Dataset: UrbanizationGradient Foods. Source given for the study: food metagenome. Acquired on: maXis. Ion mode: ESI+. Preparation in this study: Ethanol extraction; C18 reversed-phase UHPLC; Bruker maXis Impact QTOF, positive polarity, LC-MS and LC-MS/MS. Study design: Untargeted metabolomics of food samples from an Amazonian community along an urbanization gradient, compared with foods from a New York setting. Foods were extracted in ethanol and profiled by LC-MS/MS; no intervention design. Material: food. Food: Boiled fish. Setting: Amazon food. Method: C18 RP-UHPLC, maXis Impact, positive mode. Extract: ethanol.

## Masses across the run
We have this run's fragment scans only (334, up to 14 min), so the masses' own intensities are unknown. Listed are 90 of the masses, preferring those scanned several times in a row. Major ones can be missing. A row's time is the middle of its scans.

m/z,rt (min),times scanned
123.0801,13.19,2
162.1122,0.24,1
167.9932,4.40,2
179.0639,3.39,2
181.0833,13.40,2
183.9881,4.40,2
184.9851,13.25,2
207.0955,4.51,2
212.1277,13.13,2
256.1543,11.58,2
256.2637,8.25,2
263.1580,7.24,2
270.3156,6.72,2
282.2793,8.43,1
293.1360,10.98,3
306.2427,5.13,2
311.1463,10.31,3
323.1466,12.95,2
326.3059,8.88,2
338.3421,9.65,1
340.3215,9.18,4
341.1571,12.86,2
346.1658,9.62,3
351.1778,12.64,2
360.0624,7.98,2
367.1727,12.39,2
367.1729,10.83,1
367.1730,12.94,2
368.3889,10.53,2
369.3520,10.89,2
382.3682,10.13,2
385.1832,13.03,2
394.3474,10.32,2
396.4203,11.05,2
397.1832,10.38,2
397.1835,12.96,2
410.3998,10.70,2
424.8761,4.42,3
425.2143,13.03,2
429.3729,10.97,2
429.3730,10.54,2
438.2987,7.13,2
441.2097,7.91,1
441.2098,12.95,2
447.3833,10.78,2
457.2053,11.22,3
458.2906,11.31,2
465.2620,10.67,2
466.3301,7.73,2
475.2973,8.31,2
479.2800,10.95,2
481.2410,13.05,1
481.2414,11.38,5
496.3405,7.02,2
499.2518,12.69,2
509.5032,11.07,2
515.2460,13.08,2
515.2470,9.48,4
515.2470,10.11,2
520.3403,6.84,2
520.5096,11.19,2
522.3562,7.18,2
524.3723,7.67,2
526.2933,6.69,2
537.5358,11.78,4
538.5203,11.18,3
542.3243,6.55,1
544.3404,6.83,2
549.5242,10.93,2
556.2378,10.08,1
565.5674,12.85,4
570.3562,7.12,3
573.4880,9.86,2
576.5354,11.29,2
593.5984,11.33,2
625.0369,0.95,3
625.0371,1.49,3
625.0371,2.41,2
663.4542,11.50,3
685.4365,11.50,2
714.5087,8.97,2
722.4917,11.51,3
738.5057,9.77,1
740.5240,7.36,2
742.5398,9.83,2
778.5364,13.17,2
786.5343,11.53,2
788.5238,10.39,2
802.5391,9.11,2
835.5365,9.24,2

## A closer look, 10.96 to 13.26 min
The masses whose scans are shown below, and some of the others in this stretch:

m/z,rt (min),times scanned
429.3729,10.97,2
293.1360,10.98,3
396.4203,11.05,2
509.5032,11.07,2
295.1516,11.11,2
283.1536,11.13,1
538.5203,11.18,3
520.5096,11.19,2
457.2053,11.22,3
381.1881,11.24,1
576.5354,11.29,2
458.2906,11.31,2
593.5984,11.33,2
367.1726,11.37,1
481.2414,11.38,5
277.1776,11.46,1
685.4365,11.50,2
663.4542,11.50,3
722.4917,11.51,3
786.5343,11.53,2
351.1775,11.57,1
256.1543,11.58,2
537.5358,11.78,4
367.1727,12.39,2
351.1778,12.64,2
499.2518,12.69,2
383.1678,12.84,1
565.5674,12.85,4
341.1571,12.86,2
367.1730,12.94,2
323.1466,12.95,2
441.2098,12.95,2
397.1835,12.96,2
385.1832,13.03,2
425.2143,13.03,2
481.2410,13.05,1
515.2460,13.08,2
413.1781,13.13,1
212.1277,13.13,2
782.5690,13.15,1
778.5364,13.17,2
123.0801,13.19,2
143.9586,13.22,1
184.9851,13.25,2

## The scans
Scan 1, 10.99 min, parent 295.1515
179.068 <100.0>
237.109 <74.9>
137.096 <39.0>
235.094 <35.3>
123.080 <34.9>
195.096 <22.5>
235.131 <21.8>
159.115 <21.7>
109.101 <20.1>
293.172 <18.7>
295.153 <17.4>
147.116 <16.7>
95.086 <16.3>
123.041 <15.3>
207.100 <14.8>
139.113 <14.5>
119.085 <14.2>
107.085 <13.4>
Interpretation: Ion formula probably C11H23N2O7+. This spectrum alone may not be enough to confirm it.

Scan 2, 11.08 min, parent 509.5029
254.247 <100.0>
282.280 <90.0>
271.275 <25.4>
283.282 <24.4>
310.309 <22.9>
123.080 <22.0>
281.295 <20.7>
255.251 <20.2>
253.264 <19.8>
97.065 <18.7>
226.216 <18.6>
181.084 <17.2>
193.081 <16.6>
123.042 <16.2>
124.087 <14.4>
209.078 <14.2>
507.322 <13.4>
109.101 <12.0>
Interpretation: Likely formula C32H64N2O2 ([M+H]+, ion C32H65N2O2+). A better scan would help confirm this.
Peak assignments: 97.065 C6H9O+; 109.101 C8H13+; 226.216 C14H28NO+; 253.264 C16H33N2+; 254.247 C16H32NO+; 271.275 C16H35N2O+; 281.295 C18H37N2+; 282.280 C18H36NO+; 310.309 C20H40NO+
Structure candidates for C32H64N2O2 [M+H]+, most likely first: N-[2-(tetradecanoylamino)ethyl]hexadecanamide, CCCCCCCCCCCCCCCC(=O)NCCNC(=O)CCCCCCCCCCCCC 0.45; not listed 0.55

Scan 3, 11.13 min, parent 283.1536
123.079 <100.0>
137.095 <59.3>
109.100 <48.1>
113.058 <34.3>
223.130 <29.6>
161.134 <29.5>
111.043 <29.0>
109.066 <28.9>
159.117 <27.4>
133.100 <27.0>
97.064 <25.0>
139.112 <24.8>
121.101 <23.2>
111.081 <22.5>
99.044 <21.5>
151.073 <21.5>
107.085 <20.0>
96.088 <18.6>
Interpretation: Neutral losses: C6H10O4 to 137.095, C6H10O5 to 121.101. Low-mass fragments fit 159.117 C12H15+, 139.112 C9H15O+, 133.100 C10H13+, 121.101 C9H13+, 111.081 C7H11O+, 107.085 C8H11+, 99.044 C5H7O2+.

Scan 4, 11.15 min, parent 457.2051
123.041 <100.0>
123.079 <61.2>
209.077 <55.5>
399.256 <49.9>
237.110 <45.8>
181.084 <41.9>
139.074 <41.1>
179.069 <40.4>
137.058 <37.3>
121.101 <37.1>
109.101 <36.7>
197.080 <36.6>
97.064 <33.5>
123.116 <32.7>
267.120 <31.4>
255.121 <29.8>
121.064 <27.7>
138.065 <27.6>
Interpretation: Ion formula probably C20H34NaO10+. This spectrum alone may not be enough to confirm it.
Peak assignments: 97.064 C6H9O+; 109.101 C8H13+; 121.064 C8H9O+; 121.101 C9H13+; 123.116 C9H15+; 197.080 C10H13O4+; 255.121 C11H20NaO5+; 267.120 C12H20NaO5+

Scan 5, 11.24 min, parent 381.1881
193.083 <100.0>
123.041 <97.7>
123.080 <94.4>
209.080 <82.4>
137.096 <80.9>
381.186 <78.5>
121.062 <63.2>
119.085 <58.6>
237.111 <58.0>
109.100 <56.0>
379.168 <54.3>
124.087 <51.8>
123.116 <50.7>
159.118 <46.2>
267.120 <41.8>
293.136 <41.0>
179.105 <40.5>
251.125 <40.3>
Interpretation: Ion formula probably C18H30NaO7+. This spectrum alone may not be enough to confirm it.
Peak assignments: 119.085 C9H11+; 121.062 C6H10NaO+; 123.116 C9H15+; 137.096 C9H13O+; 179.105 C9H16NaO2+; 193.083 C9H14NaO3+; 251.125 C12H20NaO4+; 267.120 C12H20NaO5+; 293.136 C14H22NaO5+ (loss of C4H8O2); 381.186 C18H30NaO7+ precursor

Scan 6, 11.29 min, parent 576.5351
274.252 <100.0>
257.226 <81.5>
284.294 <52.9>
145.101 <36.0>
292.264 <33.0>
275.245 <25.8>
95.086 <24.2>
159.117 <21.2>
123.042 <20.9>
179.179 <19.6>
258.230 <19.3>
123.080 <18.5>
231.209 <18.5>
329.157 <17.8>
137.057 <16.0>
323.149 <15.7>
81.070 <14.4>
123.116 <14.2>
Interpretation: Likely formula C37H69NO3 ([M+H]+, ion C37H70NO3+).
Peak assignments: 81.070 C6H9+; 95.086 C7H11+; 145.101 C11H13+; 159.117 C12H15+; 179.179 C13H23+; 231.209 C17H27+; 257.226 C19H29+; 274.252 C19H32N+; 284.294 C18H38NO+; 292.264 C19H34NO+

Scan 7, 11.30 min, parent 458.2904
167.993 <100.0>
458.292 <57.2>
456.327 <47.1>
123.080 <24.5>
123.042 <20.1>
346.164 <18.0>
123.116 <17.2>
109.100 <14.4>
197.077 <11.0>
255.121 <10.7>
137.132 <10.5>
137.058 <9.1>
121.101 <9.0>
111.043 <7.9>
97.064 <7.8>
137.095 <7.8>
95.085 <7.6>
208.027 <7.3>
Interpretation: Ion formula probably C27H40NO5+. This spectrum alone may not be enough to confirm it.
Peak assignments: 95.085 C7H11+; 97.064 C6H9O+; 109.100 C8H13+; 121.101 C9H13+; 123.116 C9H15+; 137.095 C9H13O+; 137.132 C10H17+; 346.164 C19H24NO5+; 458.292 C27H40NO5+ precursor

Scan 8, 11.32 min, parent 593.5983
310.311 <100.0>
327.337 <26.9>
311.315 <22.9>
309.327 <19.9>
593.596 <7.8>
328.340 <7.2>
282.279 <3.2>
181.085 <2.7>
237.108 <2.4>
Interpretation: Likely CCCCCCCCCCCCCCCCCC(=O)NCCNC(=O)CCCCCCCCCCCCCCCCC or a close isomer (C38H76N2O2, [M+H]+).
Peak assignments: 309.327 C20H41N2+; 310.311 C20H40NO+; 327.337 C20H43N2O+; 593.596 C38H77N2O2+ precursor

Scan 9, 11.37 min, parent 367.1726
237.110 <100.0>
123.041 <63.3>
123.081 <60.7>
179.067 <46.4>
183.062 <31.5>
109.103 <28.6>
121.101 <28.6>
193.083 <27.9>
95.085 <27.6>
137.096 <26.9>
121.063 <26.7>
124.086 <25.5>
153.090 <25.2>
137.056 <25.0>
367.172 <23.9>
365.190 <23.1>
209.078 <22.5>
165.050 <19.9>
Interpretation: Ion formula probably C17H28NaO7+. This spectrum alone may not be enough to confirm it.
Peak assignments: 95.085 C7H11+; 121.063 C6H10NaO+; 121.101 C9H13+; 137.096 C9H13O+; 153.090 C9H13O2+; 179.067 C8H12NaO3+; 183.062 C7H12NaO4+; 193.083 C9H14NaO3+; 367.172 C17H28NaO7+ precursor

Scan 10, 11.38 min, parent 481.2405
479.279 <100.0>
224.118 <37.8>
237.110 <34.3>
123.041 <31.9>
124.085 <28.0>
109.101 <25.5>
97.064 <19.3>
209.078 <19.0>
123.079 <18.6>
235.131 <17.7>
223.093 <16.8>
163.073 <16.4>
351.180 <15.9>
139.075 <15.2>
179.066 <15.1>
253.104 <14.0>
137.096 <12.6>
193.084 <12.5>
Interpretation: Low-mass fragments fit 109.101 C8H13+.

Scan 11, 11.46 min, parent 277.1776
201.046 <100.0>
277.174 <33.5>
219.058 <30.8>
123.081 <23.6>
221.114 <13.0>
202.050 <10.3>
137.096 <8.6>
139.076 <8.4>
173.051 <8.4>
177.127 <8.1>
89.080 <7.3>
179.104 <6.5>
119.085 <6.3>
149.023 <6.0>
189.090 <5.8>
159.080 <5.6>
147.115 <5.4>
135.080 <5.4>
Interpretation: Neutral losses: C4H8 to 221.114. Low-mass fragments fit 139.076 C8H11O2+, 119.085 C9H11+.

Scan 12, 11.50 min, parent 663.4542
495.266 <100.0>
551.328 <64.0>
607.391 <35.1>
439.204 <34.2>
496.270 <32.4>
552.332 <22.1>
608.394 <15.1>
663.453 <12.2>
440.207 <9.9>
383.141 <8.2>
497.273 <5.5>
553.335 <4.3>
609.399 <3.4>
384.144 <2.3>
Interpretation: Putatively Tris(2,4-di-tert-butylphenyl)phosphate (C42H63O4P, [M+H]+): CC(C)(C)c1ccc(OP(=O)(Oc2ccc(C(C)(C)C)cc2C(C)(C)C)Oc2ccc(C(C)(C)C)cc2C(C)(C)C)c(C(C)(C)C)c1 No standard was run, so an isomer is possible.
Peak assignments: 383.141 C22H24O4P+; 439.204 C26H32O4P+; 495.266 C30H40O4P+; 551.328 C34H48O4P+; 607.391 C38H56O4P+ (loss of C4H8); 663.453 C42H64O4P+ precursor

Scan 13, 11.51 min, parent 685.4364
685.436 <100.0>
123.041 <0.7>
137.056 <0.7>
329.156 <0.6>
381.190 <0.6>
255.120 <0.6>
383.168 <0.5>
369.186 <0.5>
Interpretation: Comes out with scan 12, and together they fit one molecule, C42H63O4P, as [M+H]+ there and [M+Na]+ here. The ion is then C42H63NaO4P+.

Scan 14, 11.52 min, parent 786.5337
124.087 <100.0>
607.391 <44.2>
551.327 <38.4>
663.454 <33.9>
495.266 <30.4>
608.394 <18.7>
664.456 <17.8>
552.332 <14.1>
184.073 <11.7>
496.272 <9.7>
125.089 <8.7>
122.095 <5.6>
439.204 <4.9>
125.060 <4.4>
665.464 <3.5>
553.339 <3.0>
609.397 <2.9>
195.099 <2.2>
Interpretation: Low-mass fragments fit 124.087 C6H10N3+, 122.095 C8H12N+.

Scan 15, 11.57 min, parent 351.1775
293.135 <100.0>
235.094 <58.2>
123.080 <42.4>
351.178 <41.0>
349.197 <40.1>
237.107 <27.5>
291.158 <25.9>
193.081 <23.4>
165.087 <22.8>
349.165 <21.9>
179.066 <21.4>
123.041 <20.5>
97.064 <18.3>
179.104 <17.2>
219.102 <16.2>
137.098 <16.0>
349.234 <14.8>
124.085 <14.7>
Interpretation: Likely formula C17H28O6 ([M+Na]+, ion C17H28NaO6+).
Peak assignments: 97.064 C6H9O+; 179.104 C9H16NaO2+; 235.094 C11H16NaO4+; 293.135 C14H22NaO5+ (loss of C3H6O); 351.178 C17H28NaO6+ precursor

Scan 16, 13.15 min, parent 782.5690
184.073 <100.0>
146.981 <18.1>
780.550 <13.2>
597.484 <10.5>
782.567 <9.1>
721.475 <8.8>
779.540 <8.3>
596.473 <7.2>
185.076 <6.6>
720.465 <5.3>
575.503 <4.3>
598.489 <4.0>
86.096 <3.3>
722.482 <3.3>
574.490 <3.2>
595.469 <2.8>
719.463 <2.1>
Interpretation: Ion formula probably C44H81NO8P+.
Peak assignments: 184.073 C5H15NO4P+; 575.503 C37H67O4+; 782.567 C44H81NO8P+ precursor

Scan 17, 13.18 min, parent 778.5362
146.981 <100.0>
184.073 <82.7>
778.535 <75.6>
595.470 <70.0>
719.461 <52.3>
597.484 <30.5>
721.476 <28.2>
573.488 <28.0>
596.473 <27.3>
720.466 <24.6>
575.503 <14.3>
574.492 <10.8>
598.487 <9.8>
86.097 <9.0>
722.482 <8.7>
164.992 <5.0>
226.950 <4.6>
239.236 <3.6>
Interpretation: Likely formula C42H78NO8P ([M+Na]+, ion C42H78NNaO8P+).
Peak assignments: 86.097 C5H12N+; 146.981 C2H5NaO4P+; 164.992 C2H7NaO5P+; 573.488 C37H65O4+; 719.461 C39H69NaO8P+ (loss of C3H9N); 721.476 C39H71NaO8P+ (loss of C3H7N); 778.535 C42H78NNaO8P+ precursor

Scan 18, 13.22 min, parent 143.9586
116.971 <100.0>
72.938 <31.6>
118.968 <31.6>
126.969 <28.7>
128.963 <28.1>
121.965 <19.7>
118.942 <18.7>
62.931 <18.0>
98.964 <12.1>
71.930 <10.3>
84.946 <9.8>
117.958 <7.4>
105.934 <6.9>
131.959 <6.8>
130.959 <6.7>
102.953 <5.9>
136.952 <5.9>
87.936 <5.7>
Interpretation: Reads as inorganic or metal-containing ion.

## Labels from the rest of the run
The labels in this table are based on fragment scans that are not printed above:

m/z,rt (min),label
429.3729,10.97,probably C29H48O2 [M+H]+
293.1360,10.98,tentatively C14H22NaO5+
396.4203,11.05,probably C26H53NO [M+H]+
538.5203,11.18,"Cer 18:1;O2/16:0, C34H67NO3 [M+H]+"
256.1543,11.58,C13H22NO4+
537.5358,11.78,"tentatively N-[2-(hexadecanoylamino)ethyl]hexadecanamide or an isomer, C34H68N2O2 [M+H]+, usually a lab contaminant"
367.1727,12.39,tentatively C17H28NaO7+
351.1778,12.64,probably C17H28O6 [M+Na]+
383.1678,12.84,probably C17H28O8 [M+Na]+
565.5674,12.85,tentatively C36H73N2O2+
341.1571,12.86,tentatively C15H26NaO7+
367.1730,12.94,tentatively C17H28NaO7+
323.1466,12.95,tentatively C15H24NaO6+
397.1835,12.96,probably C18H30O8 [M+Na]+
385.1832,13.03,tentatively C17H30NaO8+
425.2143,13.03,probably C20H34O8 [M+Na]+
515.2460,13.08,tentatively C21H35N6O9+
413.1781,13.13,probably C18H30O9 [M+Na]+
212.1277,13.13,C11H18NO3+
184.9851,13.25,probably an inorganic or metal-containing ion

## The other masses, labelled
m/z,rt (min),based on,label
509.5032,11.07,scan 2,probably C32H64N2O2 [M+H]+
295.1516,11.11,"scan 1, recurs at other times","tentatively C11H23N2O7+ (perhaps background, or a peak's tail)"
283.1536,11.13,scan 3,unassigned
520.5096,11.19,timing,probably [M+H-H2O]+ of the molecule that gives 538.5203 (Cer 18:1;O2/16:0)
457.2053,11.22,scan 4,tentatively C20H34NaO10+
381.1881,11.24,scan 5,tentatively C18H30NaO7+
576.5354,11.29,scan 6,probably C37H69NO3 [M+H]+
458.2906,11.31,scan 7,tentatively C27H40NO5+
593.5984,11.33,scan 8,"likely CCCCCCCCCCCCCCCCCC(=O)NCCNC(=O)CCCCCCCCCCCCCCCCC or an isomer, C38H76N2O2 [M+H]+, usually a lab contaminant"
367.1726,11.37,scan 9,tentatively C17H28NaO7+
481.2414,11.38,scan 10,unassigned
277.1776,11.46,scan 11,unassigned
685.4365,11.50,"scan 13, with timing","probably [M+Na]+ of the molecule that gives 663.4542 (putatively Tris(2,4-di-tert-butylphenyl)phosphate), usually a lab contaminant"
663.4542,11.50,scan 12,"putatively Tris(2,4-di-tert-butylphenyl)phosphate, C42H63O4P [M+H]+, usually a lab contaminant"
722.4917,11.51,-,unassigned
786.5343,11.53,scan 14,unassigned
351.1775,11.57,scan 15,probably C17H28O6 [M+Na]+
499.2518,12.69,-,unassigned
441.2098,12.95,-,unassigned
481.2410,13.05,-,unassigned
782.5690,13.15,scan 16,tentatively C44H81NO8P+
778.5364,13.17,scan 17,probably C42H78NO8P [M+Na]+
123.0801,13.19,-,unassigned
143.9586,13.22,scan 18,probably an inorganic or metal-containing ion

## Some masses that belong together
- At 11.18 min, 2 masses probably come from one molecule, Cer 18:1;O2/16:0 (C34H67NO3): 538.5203 [M+H]+ and 520.5096 [M+H-H2O]+.
- At 11.50 min, 2 masses probably come from one molecule, putatively Tris(2,4-di-tert-butylphenyl)phosphate (C42H63O4P), usually a lab contaminant: 663.4542 [M+H]+ and 685.4365 [M+Na]+.